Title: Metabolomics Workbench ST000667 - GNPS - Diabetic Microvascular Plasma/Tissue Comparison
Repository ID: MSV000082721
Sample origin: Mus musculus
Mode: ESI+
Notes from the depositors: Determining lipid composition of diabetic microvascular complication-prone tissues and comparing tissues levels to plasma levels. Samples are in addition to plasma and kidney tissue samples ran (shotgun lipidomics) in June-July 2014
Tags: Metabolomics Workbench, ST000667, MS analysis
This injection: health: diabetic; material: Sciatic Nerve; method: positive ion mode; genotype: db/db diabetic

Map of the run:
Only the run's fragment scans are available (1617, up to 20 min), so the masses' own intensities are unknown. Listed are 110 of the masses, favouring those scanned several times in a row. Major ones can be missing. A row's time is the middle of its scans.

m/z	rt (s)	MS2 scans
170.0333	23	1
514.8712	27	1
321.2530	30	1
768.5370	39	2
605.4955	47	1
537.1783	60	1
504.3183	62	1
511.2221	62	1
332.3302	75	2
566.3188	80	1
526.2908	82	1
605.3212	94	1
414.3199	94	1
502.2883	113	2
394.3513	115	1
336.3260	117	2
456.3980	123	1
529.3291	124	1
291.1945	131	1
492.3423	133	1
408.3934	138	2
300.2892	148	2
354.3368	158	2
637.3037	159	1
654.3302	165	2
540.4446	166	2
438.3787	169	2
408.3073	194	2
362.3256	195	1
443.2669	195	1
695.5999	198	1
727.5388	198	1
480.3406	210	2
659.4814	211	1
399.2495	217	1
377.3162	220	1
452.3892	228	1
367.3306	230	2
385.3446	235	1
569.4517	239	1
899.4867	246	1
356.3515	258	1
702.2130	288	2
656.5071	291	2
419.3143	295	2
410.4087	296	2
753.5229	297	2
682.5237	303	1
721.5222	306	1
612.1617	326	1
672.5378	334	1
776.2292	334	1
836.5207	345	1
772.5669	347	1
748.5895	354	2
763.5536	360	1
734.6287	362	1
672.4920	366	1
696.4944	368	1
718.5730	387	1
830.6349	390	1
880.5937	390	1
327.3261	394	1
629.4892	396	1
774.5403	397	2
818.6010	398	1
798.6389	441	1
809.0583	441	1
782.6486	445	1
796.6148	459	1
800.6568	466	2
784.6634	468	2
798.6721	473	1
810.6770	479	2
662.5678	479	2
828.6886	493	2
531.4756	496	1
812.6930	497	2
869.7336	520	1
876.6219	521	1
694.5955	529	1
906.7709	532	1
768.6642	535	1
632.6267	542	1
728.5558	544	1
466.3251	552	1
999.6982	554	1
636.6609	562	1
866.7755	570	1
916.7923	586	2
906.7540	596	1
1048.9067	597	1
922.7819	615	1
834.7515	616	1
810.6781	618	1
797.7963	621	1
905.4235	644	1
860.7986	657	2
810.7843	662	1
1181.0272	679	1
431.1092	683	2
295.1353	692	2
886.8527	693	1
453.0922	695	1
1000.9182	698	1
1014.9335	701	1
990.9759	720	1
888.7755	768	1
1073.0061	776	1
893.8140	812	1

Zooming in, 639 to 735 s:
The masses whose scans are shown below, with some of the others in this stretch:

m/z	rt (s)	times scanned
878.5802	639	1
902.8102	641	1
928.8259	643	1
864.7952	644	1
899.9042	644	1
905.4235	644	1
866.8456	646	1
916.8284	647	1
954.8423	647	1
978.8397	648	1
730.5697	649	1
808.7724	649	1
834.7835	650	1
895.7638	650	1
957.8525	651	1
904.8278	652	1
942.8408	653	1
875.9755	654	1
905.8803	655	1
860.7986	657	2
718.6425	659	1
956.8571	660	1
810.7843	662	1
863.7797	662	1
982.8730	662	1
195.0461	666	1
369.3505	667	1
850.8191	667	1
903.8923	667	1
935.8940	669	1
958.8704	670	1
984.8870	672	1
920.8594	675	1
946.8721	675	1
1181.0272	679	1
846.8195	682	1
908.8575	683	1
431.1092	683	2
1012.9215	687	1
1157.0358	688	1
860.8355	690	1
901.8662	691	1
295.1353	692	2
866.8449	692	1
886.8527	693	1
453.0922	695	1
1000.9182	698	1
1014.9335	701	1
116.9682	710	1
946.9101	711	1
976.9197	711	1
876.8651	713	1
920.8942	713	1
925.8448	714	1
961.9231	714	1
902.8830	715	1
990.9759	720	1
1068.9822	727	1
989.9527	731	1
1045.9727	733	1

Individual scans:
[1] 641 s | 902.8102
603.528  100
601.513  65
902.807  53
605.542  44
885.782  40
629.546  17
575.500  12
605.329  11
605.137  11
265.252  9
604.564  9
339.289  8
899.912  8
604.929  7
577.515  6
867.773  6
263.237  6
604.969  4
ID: Formula only (level 4): ion C57H108NO6+; adduct uncertain.
Peaks:
  m/z 263.237 C18H31O+
  m/z 265.252 C18H33O+
  m/z 339.289 C21H39O3+
  m/z 575.500 C37H67O4+
  m/z 577.515 C37H69O4+
  m/z 604.564 C39H74NO3+
  m/z 629.546 C41H73O4+

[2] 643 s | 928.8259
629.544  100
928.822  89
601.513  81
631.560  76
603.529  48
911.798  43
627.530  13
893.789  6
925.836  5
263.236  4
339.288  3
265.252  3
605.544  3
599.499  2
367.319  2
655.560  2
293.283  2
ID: Level 4: C59H110NO6+.
Peaks:
  m/z 263.236 C18H31O+

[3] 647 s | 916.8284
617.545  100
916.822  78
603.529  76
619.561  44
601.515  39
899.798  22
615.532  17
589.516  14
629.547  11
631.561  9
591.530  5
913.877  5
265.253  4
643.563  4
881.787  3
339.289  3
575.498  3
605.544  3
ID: Precursor ion composition C58H110NO6+; no structure assigned.
Peaks:
  m/z 265.253 C18H33O+
  m/z 589.516 C38H69O4+
  m/z 601.515 C39H69O4+
  m/z 615.532 C40H71O4+
  m/z 629.547 C41H73O4+
  m/z 631.561 C41H75O4+

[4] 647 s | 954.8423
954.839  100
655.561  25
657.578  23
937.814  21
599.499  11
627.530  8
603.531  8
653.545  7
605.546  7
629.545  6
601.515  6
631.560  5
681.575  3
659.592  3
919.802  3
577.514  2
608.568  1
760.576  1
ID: Formula only (level 4): ion C61H112NO6+; adduct uncertain.
Peaks:
  m/z 601.515 C39H69O4+
  m/z 603.531 C39H71O4+
  m/z 655.561 C43H75O4+
  m/z 657.578 C43H77O4+
  m/z 954.839 C61H112NO6+ (precursor)

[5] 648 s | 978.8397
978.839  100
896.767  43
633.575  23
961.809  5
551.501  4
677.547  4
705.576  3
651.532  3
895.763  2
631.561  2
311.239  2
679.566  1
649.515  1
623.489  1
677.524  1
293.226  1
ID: Level 4: C63H112NO6+.
Peaks:
  m/z 551.501 C35H67O4+
  m/z 651.532 C43H71O4+
  m/z 677.547 C45H73O4+
  m/z 896.767 C57H102NO6+
  m/z 978.839 C63H112NO6+ (precursor)

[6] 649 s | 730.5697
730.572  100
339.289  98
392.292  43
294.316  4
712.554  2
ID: The ion is C41H81NO7P+. Estimated probability 1.00.
Peaks:
  m/z 339.289 C21H39O3+
  m/z 392.292 C20H43NO4P+
  m/z 730.572 C41H81NO7P+ (precursor)

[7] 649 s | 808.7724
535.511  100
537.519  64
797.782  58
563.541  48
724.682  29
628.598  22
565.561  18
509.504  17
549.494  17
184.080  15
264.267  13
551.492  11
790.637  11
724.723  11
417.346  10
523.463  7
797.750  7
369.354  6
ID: The ion is C51H102NO5+. Estimated probability 0.99. Likely class: Glycerolipids.
Peaks:
  m/z 264.267 C18H34N+
  m/z 369.354 C27H45+
  m/z 535.511 C35H67O3+
  m/z 563.541 C37H71O3+
  m/z 565.561 C37H73O3+
  m/z 724.682 C45H90NO5+
  m/z 724.723 C46H94NO4+

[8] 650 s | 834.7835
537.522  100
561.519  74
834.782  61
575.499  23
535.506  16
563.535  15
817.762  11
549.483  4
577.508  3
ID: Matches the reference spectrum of TG O-50:2: C53H100O5, ion [M+NH4]+. Only the total of carbons and double bonds is known. (ether triacylglycerol).
Peaks:
  m/z 535.506 C35H67O3+
  m/z 537.522 C35H69O3+
  m/z 834.782 C53H104NO5+ (precursor)

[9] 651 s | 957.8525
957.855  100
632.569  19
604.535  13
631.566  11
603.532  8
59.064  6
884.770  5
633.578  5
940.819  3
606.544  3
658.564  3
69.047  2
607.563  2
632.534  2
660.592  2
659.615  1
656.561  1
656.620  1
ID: Tentative composition C60H113N2O6+. This ion alone may not settle the call. Estimated probability 0.84.
Peaks:
  m/z 604.535 C38H70NO4+
  m/z 606.544 C38H72NO4+
  m/z 607.563 C39H75O4+
  m/z 656.561 C42H74NO4+
  m/z 656.620 C40H82NO5+
  m/z 659.615 C40H83O6+
  m/z 660.592 C42H78NO4+
  m/z 884.770 C56H102NO6+
  m/z 957.855 C60H113N2O6+ (precursor)

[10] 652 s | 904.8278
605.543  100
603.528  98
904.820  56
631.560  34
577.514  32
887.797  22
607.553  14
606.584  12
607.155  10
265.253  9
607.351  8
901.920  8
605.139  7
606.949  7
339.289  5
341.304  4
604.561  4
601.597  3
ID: Precursor ion composition C57H110NO6+; no structure assigned.
Peaks:
  m/z 265.253 C18H33O+
  m/z 339.289 C21H39O3+
  m/z 341.304 C21H41O3+
  m/z 606.584 C39H76NO3+

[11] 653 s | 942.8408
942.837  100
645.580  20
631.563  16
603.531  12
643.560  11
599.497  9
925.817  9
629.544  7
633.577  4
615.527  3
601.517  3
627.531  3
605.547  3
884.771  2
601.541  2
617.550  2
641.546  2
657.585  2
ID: Level 4: C60H112NO6+.
Peaks:
  m/z 601.517 C39H69O4+
  m/z 601.541 C36H73O6+
  m/z 603.531 C39H71O4+
  m/z 605.547 C39H73O4+
  m/z 617.550 C40H73O4+
  m/z 627.531 C41H71O4+
  m/z 631.563 C41H75O4+
  m/z 641.546 C42H73O4+
  m/z 645.580 C42H77O4+
  m/z 657.585 C43H77O4+
  m/z 884.771 C56H102NO6+
  m/z 925.817 C60H109O6+

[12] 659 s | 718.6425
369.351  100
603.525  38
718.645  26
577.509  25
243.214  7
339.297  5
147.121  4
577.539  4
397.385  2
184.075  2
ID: CE 22:4, C49H80O2, [M+NH4]+; cholesteryl ester by its class-specific fragments. The chain is known only by its carbons and double bonds.
Peaks:
  m/z 369.351 C27H45+
  m/z 718.645 C49H84NO2+ (precursor)

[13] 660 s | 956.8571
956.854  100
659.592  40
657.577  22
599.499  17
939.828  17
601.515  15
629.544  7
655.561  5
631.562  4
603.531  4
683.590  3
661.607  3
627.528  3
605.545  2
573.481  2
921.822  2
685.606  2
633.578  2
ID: Formula only (level 4): ion C61H114NO6+; adduct uncertain.
Peaks:
  m/z 599.499 C39H67O4+
  m/z 601.515 C39H69O4+
  m/z 603.531 C39H71O4+
  m/z 631.562 C41H75O4+
  m/z 633.578 C41H77O4+
  m/z 657.577 C43H77O4+
  m/z 921.822 C61H109O5+
  m/z 956.854 C61H114NO6+ (precursor)

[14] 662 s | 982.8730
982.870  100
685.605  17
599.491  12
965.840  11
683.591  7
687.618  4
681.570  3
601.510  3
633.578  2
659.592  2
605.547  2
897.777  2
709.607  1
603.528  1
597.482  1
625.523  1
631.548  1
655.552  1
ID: Precursor ion composition C63H116NO6+; no structure assigned.
Peaks:
  m/z 605.547 C39H73O4+
  m/z 625.523 C41H69O4+
  m/z 633.578 C41H77O4+
  m/z 982.870 C63H116NO6+ (precursor)

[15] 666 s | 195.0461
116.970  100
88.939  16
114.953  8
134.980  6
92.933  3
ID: Reads as inorganic or metal-containing ion. Estimated probability 0.80.

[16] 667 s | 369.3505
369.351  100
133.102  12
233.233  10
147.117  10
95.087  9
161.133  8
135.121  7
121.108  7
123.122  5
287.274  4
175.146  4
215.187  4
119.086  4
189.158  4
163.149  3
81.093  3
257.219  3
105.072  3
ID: The ion is C27H45+.

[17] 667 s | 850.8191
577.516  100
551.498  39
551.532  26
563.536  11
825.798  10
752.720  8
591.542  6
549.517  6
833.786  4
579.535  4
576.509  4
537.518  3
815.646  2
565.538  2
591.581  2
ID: The ion is C54H108NO5+. This scan alone may not settle the call.

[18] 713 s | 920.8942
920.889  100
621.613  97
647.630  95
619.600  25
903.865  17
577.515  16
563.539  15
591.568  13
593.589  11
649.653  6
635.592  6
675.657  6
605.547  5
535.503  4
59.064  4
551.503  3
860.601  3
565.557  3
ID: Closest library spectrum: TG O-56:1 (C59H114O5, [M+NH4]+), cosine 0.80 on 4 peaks; too weak to name it.

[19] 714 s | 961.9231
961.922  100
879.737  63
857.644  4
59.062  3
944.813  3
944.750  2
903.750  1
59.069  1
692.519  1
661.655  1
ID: The ion is C61H121N2O5+. This ion alone may not settle the call.

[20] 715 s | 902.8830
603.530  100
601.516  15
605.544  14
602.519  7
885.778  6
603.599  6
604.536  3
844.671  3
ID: Tentative composition C59H116NO4+. This ion alone may not settle the call.

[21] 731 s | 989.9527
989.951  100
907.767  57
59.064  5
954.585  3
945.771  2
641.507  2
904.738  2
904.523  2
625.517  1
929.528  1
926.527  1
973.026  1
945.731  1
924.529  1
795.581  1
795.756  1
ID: Tentative composition C63H125N2O5+. This ion alone may not settle the call.

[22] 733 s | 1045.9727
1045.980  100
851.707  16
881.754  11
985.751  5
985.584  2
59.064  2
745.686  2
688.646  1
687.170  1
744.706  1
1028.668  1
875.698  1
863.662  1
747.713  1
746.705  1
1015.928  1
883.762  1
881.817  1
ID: Tentative composition C66H129N2O6+. This ion alone may not settle the call.

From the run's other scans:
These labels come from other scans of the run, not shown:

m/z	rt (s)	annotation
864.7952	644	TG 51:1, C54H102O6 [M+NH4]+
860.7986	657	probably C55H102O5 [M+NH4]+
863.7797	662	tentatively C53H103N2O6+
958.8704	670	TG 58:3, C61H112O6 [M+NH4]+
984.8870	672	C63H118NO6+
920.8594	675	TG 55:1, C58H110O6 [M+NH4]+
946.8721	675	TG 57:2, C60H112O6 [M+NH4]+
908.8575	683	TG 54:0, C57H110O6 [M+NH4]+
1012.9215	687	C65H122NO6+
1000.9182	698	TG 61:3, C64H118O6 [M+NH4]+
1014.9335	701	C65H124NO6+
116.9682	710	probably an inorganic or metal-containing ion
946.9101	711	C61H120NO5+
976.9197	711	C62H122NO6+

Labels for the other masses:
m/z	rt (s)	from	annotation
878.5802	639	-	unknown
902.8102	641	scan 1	C57H108NO6+
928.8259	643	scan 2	C59H110NO6+
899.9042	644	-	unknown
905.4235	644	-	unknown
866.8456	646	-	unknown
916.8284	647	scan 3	C58H110NO6+
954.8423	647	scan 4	C61H112NO6+
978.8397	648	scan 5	C63H112NO6+
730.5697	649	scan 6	C41H81NO7P+
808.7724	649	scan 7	C51H102NO5+
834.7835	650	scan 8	putatively TG O-50:2, C53H100O5 [M+NH4]+
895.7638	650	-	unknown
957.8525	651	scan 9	tentatively C60H113N2O6+
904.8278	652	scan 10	C57H110NO6+
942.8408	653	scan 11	C60H112NO6+
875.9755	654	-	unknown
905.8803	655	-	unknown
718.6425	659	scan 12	CE 22:4, C49H80O2 [M+NH4]+
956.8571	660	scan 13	C61H114NO6+
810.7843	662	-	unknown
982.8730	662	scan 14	C63H116NO6+
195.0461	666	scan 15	probably an inorganic or metal-containing ion
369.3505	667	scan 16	probably C27H45+
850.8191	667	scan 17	probably C54H108NO5+
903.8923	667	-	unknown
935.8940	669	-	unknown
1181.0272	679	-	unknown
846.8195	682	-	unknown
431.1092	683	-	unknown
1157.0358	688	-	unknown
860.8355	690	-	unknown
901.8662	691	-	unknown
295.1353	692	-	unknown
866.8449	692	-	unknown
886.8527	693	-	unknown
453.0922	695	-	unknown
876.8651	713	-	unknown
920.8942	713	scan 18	unknown
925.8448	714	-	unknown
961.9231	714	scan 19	probably C61H121N2O5+
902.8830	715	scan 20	tentatively C59H116NO4+
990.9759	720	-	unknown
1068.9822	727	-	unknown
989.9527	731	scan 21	tentatively C63H125N2O5+
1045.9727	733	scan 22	tentatively C66H129N2O6+